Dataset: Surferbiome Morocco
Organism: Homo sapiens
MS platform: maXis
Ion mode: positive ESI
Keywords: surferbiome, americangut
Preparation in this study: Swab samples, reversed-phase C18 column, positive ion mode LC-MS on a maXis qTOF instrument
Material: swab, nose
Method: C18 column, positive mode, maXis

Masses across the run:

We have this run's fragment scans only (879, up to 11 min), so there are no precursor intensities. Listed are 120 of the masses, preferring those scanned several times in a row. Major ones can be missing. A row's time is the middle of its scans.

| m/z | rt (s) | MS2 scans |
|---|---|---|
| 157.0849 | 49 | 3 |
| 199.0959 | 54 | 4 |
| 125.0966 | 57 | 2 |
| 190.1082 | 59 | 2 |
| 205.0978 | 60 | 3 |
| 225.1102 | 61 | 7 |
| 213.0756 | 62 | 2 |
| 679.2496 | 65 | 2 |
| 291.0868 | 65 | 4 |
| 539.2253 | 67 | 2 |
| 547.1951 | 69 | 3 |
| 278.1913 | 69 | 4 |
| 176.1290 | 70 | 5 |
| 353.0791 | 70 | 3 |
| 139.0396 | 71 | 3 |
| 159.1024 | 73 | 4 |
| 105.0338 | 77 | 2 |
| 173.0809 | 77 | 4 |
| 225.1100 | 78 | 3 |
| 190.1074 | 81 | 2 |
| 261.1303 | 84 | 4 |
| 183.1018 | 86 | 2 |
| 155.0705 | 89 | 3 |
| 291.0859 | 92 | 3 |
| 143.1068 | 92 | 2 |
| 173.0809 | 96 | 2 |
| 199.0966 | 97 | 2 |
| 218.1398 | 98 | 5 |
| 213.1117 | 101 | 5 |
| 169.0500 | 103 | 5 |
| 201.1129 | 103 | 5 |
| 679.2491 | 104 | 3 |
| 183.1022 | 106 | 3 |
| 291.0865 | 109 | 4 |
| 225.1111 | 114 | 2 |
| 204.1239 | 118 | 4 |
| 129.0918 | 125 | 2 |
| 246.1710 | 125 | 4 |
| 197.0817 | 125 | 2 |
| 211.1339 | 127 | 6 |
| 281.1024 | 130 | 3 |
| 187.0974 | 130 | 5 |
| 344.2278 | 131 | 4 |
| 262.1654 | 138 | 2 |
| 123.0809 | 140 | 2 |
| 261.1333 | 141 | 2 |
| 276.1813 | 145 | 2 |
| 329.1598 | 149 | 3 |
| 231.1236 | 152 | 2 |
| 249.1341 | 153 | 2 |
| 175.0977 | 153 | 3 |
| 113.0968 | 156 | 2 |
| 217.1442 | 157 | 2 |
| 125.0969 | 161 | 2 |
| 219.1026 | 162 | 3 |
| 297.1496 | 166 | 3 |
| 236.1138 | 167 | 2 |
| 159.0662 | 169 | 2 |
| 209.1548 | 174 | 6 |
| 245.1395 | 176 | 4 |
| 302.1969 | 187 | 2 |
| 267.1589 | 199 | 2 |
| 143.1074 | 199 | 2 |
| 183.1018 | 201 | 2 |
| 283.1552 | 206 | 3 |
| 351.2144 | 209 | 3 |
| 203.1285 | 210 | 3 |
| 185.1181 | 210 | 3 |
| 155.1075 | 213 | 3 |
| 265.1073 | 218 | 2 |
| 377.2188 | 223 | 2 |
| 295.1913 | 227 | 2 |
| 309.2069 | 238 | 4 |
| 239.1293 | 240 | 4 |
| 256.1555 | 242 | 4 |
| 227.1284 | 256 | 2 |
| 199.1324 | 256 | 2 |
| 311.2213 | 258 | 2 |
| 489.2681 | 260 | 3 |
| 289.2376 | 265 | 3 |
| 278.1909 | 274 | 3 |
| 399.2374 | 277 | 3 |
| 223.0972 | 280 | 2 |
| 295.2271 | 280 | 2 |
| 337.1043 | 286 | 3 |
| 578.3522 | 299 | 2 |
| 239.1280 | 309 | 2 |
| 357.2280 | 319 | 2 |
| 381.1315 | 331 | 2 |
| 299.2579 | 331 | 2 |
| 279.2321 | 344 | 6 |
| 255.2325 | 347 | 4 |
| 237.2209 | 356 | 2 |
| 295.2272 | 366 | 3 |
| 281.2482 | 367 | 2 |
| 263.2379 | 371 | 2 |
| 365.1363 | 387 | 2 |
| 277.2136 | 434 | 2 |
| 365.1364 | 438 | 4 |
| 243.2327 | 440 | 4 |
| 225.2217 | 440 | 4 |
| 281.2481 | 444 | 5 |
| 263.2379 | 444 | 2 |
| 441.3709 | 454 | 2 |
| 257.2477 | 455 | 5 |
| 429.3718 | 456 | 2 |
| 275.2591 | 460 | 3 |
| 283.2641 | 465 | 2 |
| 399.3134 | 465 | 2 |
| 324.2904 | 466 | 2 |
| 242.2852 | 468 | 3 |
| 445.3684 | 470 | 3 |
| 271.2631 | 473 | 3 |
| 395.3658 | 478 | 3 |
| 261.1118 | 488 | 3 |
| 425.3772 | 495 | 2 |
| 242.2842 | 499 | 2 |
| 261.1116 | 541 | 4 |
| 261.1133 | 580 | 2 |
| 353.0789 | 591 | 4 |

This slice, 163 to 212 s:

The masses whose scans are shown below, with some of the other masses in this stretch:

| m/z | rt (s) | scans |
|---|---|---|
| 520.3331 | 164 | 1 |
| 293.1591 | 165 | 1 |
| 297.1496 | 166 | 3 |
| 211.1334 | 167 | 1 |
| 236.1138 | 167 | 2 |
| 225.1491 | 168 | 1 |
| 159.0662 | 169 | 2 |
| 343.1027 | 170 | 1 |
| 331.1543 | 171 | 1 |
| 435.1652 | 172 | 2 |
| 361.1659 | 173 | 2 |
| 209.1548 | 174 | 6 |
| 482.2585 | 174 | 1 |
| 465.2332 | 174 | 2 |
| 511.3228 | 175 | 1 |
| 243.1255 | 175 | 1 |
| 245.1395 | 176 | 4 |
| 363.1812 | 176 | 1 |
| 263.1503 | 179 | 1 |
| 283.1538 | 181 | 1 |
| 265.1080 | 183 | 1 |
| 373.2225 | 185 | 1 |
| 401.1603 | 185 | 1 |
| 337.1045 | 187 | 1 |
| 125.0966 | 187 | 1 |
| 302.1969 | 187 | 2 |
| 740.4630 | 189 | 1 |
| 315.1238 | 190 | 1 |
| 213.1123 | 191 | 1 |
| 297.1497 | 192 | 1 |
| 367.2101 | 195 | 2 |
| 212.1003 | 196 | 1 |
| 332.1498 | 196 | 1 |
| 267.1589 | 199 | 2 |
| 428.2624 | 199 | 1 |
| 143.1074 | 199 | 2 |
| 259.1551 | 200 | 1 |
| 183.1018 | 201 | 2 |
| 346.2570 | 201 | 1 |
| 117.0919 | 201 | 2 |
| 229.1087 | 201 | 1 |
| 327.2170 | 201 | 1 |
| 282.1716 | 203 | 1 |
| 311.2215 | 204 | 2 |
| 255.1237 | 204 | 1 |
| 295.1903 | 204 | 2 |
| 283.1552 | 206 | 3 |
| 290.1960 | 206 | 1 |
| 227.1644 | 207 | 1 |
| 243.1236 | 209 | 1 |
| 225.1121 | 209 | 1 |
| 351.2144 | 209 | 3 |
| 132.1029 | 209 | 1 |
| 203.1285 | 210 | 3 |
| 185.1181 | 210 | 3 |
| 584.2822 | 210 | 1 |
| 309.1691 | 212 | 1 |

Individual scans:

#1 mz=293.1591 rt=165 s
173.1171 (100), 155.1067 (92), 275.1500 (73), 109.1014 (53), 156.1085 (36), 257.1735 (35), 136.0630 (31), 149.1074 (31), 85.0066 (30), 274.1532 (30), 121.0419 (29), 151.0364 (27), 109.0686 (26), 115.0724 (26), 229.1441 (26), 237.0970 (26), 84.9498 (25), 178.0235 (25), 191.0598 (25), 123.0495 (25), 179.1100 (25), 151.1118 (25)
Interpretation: Losses from the precursor: H2O to 275.1500, C4H8 to 237.0970, CH2O2 + H2O to 229.1441.

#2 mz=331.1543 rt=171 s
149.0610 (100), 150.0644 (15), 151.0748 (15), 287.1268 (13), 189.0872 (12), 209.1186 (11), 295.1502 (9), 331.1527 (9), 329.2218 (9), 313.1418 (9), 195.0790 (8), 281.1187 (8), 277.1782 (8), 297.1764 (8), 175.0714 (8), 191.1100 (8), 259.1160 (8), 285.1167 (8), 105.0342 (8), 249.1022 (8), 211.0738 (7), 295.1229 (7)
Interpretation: No annotation.

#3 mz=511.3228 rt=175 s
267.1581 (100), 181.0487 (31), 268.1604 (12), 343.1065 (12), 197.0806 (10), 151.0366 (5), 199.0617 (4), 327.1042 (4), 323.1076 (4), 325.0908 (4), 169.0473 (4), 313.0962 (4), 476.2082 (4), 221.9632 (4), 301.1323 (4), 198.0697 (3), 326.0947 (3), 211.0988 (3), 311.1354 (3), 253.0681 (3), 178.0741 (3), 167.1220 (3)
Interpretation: Ion formula probably C26H48NaO8+. A better scan would help confirm this. Confidence 0.80.
Fragment ions:
267.1581 C13H24NaO4+
199.0617 C9H11O5+
181.0487 C7H10NaO4+
151.0366 C6H8NaO3+

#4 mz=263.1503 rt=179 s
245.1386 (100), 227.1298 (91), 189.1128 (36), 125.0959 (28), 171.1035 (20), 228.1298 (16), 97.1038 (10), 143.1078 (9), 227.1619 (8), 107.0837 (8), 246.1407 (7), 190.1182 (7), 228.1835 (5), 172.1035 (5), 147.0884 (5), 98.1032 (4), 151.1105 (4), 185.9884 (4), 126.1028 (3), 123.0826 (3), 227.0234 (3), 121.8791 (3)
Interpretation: Ion C12H23O6+, likely [M+H]+ of C12H22O6; structure open. Confidence 0.97. Likely class: Hydroxy acids and derivatives.
Fragment ions:
245.1386 C12H21O5+ (H2O lost)
227.1298 C12H19O4+ (2 H2O lost)
189.1128 C9H17O4+ (C3H6O2 lost)
171.1035 C9H15O3+ (C3H8O3 lost)
143.1078 C8H15O2+
125.0959 C8H13O+

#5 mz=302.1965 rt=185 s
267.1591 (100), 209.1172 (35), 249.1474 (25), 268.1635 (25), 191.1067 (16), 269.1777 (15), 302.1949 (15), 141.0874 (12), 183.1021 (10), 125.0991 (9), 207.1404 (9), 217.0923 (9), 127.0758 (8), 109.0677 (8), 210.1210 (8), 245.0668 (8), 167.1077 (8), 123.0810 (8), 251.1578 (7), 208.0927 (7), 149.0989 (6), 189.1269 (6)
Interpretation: Ion C15H28NO5+, likely [M+NH4]+ of C15H24O5; structure open. Confidence 0.92.
Fragment ions:
267.1591 C15H23O4+ (H2O + NH3 lost)
209.1172 C12H17O3+
207.1404 C13H19O2+
191.1067 C12H15O2+
183.1021 C10H15O3+
167.1077 C10H15O2+
149.0989 C10H13O+
127.0758 C7H11O2+
123.0810 C8H11O+

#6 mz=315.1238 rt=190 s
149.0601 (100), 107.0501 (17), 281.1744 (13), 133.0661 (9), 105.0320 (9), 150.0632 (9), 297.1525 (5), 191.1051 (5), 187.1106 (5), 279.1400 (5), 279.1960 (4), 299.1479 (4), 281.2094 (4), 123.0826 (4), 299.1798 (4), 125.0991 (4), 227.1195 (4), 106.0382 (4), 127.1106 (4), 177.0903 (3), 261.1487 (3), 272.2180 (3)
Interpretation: Ion C18H19O5+, likely [M+H]+ of C18H18O5; structure open. Confidence 0.78.
Ranked candidates for C18H18O5 [M+H]+:
Diethylene glycol dibenzoate, O=C(OCCOCCOC(=O)c1ccccc1)c1ccccc1 21%
4'-Hydroxyenterolactone, O=C1OCC(Cc2ccc(O)c(O)c2)C1Cc1cccc(O)c1 3%
none of these 76%
Fragment ions:
149.0601 C9H9O2+
133.0661 C9H9O+
107.0501 C7H7O+

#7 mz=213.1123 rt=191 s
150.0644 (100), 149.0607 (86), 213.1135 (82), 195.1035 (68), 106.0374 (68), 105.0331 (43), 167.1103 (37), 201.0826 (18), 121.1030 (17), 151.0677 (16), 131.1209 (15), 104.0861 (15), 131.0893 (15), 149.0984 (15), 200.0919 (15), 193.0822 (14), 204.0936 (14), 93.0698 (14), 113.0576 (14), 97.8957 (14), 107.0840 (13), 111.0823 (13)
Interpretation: Losses from the precursor: H2O to 195.1035. By mass alone: 121.1030 C9H13+.

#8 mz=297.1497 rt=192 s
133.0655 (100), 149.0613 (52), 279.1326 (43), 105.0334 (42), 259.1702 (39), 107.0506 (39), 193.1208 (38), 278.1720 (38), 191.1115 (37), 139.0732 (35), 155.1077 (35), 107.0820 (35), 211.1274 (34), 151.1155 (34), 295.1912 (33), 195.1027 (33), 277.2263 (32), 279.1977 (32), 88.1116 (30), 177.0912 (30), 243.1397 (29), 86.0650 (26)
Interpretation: By mass alone: 88.1116 C5H14N+.

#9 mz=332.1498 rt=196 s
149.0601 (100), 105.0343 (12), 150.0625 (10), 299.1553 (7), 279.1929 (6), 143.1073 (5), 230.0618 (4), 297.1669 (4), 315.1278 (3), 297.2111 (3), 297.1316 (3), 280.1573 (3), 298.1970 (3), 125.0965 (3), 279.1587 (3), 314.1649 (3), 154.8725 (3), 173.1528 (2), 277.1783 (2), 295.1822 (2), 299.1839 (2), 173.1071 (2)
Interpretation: [M+NH4]+ of C18H18O5; a weak lead is Diethylene glycol dibenzoate, O=C(OCCOCCOC(=O)c1ccccc1)c1ccccc1 or something close to it. Confidence 0.52.
Ranked candidates for C18H18O5 [M+NH4]+:
Diethylene glycol dibenzoate, O=C(OCCOCCOC(=O)c1ccccc1)c1ccccc1 26%
none of these 74%
Fragment ions:
149.0601 C9H9O2+
143.1073 C8H15O2+
105.0343 C7H5O+

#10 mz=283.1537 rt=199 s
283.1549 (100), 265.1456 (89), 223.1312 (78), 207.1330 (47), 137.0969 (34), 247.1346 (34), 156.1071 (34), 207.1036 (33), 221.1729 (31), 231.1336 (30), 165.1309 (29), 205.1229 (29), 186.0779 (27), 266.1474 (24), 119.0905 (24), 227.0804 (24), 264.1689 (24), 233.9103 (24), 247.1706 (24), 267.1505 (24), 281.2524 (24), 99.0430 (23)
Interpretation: Ion formula probably C15H23O5+. A better scan would help confirm this. Much of the strong signal is not assigned to this ion.

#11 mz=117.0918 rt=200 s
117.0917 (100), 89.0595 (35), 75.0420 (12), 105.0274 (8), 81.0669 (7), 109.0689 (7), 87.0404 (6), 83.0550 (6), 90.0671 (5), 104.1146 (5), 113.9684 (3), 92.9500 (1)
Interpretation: Ion C6H13O2+, likely [M+H]+ of C6H12O2; structure open.

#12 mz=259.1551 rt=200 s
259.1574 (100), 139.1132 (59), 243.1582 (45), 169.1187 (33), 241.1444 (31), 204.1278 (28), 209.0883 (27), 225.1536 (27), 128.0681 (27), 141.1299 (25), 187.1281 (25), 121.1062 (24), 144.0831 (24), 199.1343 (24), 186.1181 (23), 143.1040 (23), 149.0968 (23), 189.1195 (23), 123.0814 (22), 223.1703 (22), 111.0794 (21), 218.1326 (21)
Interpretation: Ion formula probably C13H23O5+. The call may need more than this one scan. Much of the strong signal is not assigned to this ion.

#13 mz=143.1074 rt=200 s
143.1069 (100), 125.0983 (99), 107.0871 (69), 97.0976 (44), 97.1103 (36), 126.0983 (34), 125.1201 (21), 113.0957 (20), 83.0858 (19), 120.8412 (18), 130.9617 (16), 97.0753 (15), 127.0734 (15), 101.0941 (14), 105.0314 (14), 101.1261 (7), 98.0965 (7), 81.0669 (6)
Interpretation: Ion C8H15O2+, likely [M+H]+ of C8H14O2; structure open.

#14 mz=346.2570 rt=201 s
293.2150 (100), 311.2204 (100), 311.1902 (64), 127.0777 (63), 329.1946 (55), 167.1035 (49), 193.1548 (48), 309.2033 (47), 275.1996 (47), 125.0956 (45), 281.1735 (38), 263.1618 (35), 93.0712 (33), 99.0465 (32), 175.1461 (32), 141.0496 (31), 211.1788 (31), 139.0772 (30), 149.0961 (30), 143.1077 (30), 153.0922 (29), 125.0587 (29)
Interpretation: Losses from the precursor: H2O + NH3 to 311.2204. By mass alone: 99.0465 C5H7O2+, 93.0712 C7H9+.

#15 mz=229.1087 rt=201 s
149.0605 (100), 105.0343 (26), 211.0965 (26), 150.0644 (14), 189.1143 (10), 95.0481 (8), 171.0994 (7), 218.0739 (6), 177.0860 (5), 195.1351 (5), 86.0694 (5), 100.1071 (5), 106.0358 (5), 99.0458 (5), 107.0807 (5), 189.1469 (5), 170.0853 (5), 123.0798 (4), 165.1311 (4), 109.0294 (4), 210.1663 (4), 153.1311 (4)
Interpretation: Ion formula probably C11H17O5+. Confidence 0.59.
Fragment ions:
211.0965 C11H15O4+ (H2O lost)
149.0605 C9H9O2+
123.0798 C8H11O+
109.0294 C6H5O2+
105.0343 C7H5O+
99.0458 C5H7O2+

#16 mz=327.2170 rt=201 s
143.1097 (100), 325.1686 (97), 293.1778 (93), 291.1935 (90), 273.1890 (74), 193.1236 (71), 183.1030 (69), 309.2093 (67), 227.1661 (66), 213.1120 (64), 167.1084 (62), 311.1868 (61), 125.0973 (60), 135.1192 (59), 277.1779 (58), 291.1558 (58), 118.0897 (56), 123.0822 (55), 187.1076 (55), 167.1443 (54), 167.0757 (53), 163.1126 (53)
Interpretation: Ion formula probably C18H31O5+. A better scan would help confirm this.

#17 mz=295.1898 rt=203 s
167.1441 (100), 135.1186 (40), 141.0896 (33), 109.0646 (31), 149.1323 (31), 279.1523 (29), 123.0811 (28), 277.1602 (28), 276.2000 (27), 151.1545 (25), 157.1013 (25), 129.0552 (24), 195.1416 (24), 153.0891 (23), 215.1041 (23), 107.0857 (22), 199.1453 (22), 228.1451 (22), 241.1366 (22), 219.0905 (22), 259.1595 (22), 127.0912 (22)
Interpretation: Ion formula probably C17H27O4+. A better scan would help confirm this.

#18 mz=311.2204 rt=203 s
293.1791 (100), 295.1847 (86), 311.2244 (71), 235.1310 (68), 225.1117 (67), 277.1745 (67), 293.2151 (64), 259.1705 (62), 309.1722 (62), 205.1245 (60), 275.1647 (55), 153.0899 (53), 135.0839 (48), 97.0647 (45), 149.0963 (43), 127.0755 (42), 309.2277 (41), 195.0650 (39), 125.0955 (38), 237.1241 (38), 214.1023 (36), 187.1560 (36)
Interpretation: Ion formula probably C18H31O4+. A better scan would help confirm this. Much of the strong signal is not assigned to this ion.

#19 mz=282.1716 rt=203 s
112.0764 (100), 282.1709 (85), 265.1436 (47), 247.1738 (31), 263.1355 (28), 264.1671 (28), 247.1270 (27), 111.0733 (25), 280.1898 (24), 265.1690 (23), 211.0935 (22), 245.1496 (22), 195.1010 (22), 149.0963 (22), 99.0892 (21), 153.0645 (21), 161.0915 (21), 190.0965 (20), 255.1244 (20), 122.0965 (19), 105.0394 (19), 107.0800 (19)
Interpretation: Ion formula probably C15H24NO4+. A better scan would help confirm this.

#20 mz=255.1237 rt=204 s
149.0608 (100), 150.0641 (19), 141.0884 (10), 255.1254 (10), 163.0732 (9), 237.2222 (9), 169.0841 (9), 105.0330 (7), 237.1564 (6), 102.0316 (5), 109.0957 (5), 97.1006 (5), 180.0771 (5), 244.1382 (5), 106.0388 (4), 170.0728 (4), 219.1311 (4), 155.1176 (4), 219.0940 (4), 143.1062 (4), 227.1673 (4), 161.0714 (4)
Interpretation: Ion C13H19O5+, likely [M+H]+ of C13H18O5; structure open. A better scan would help confirm this. Confidence 0.71.
Ranked candidates for C13H18O5 [M+H]+:
2-[2-(2-hydroxyethoxy)ethoxy]ethyl benzoate, O=C(OCCOCCOCCO)c1ccccc1 14%
none of these 86%
Fragment ions:
255.1254 C13H19O5+ (precursor)
149.0608 C9H9O2+
143.1062 C8H15O2+
105.0330 C7H5O+
97.1006 C7H13+

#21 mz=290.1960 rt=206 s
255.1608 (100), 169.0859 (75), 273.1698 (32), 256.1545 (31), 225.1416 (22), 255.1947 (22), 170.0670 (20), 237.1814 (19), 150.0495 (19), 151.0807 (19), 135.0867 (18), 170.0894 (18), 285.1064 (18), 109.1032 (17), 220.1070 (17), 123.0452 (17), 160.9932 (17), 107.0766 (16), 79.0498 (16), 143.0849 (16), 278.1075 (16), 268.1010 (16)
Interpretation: Tentative formulas, best first: C14H28NO5+, score 0.15. Losses from the precursor: NH3 to 273.1698, H2O + NH3 to 255.1608. By mass alone: 109.1032 C8H13+.

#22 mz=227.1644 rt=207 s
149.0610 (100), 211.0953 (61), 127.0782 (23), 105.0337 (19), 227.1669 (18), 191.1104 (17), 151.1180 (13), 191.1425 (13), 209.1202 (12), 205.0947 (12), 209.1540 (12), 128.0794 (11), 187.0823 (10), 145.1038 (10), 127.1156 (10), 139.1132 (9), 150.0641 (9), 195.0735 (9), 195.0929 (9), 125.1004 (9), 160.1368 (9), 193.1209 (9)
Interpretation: Ion formula probably C13H23O3+. A better scan would help confirm this. Much of the strong signal is not assigned to this ion.

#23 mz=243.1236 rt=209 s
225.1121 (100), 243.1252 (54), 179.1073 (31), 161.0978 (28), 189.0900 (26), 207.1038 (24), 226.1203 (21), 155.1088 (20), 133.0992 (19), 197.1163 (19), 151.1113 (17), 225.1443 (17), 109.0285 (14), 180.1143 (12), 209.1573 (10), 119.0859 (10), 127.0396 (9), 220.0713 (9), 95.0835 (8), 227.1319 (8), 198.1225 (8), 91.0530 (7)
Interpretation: Composition C12H19O5+; not identified further. Confidence 0.93.
Fragment ions:
243.1252 C12H19O5+ (precursor)
225.1121 C12H17O4+ (H2O lost)
207.1038 C12H15O3+ (2 H2O lost)
179.1073 C11H15O2+ (CH2O2 + H2O lost)
161.0978 C11H13O+
155.1088 C9H15O2+ (C3H4O3 lost)
151.1113 C10H15O+ (C2H4O4 lost)
127.0396 C6H7O3+
119.0859 C9H11+
109.0285 C6H5O2+

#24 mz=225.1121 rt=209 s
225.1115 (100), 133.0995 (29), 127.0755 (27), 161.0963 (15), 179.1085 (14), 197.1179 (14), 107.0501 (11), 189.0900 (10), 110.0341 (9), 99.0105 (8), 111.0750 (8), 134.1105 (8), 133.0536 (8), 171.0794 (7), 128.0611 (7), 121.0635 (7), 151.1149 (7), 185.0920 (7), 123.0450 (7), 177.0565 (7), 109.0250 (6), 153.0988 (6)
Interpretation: Composition C12H17O4+; not identified further. A better scan would help confirm this.

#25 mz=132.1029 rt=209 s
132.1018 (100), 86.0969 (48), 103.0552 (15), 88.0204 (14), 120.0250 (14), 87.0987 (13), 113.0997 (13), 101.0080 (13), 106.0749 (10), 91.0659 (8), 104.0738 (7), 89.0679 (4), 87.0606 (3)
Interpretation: Ion C6H14NO2+, likely [M+H]+ of C6H13NO2; structure open.

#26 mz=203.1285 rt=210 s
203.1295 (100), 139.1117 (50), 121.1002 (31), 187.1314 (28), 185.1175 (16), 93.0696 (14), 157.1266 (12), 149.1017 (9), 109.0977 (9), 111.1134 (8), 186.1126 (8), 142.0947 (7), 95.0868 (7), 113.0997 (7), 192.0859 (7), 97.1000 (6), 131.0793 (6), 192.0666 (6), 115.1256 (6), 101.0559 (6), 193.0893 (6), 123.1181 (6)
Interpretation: Composition C10H19O4+; not identified further.

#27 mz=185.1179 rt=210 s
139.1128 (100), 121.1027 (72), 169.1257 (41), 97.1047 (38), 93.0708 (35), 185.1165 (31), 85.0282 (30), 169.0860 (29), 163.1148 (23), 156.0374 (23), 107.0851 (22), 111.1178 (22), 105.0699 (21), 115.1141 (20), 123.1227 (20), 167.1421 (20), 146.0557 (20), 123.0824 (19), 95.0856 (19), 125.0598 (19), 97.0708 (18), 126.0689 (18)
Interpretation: Composition C10H17O3+; not identified further. Confidence 1.00.
Fragment ions:
169.0860 C9H13O3+ (CH4 lost)
139.1128 C9H15O+ (CH2O2 lost)
125.0598 C7H9O2+ (C3H8O lost)
123.0824 C8H11O+ (C2H6O2 lost)
121.1027 C9H13+ (CH2O2 + H2O lost)
115.1141 C7H15O+ (C3H2O2 lost)
111.1178 C8H15+ (C2H2O3 lost)
107.0851 C8H11+ (C2H6O3 lost)
105.0699 C8H9+
95.0856 C7H11+ (C3H6O3 lost)
93.0708 C7H9+ (C3H8O3 lost)
85.0282 C4H5O2+

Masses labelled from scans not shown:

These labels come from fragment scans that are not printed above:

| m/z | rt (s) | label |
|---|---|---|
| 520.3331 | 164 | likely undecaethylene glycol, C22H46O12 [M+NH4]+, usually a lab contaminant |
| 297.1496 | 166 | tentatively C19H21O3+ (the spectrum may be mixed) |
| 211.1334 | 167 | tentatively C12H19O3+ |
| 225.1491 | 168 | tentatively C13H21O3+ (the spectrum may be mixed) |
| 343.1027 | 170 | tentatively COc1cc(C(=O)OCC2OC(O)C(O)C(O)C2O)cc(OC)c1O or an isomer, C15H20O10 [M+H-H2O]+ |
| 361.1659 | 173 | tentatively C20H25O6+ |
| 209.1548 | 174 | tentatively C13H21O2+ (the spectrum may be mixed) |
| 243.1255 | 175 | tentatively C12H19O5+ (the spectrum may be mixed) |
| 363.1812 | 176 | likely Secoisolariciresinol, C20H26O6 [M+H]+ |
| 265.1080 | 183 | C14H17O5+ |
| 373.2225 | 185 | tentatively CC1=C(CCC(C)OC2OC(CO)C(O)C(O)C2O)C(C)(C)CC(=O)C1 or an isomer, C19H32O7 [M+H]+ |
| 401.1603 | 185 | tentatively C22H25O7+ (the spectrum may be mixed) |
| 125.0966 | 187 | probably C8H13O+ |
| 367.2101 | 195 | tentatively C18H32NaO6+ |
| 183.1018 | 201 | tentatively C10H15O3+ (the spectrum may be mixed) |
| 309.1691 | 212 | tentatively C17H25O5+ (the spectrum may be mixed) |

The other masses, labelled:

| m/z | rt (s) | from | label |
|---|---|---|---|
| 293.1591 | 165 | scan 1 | not assigned |
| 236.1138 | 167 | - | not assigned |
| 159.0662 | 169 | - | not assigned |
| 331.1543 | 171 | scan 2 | not assigned |
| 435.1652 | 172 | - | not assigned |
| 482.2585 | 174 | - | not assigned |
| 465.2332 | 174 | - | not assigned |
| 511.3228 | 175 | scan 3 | tentatively C26H48NaO8+ |
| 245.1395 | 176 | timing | probably [M+H-H2O]+ of the molecule that gives 263.1503 (C12H22O6) |
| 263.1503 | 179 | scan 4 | probably C12H22O6 [M+H]+ |
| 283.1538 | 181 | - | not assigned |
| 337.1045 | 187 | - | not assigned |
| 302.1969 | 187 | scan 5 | probably C15H24O5 [M+NH4]+ |
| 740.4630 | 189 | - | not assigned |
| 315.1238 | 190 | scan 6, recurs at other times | probably C18H18O5 [M+H]+ (perhaps background, or a peak's tail) |
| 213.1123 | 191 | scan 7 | not assigned |
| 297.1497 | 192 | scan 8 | not assigned |
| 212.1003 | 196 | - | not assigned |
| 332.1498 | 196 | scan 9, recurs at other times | tentatively Diethylene glycol dibenzoate or an isomer, C18H18O5 [M+NH4]+, usually a lab contaminant (perhaps background, or a peak's tail) |
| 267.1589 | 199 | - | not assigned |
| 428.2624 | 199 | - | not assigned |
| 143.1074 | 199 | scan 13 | probably C8H14O2 [M+H]+ |
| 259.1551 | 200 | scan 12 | tentatively C13H23O5+ (the spectrum may be mixed) |
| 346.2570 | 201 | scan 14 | not assigned |
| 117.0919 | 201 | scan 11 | probably C6H12O2 [M+H]+ |
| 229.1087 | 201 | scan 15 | tentatively C11H17O5+ |
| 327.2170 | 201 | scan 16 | tentatively C18H31O5+ |
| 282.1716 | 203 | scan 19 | tentatively C15H24NO4+ |
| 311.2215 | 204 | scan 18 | tentatively C18H31O4+ (the spectrum may be mixed) |
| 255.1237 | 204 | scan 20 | probably C13H18O5 [M+H]+ |
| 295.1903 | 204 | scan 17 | tentatively C17H27O4+ |
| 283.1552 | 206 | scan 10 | tentatively C15H23O5+ (the spectrum may be mixed) |
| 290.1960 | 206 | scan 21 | not assigned |
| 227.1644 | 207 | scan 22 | tentatively C13H23O3+ (the spectrum may be mixed) |
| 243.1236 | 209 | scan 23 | C12H19O5+ |
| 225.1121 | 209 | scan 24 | probably C12H17O4+ |
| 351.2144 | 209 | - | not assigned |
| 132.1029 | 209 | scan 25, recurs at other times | probably C6H13NO2 [M+H]+ (perhaps background, or a peak's tail) |
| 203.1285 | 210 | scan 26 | probably C10H19O4+ |
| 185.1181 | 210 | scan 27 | C10H17O3+ |
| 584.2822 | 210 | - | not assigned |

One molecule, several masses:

- At 179 s, 2 masses probably come from one molecule, C12H22O6: 263.1503 [M+H]+ and 245.1395 [M+H-H2O]+.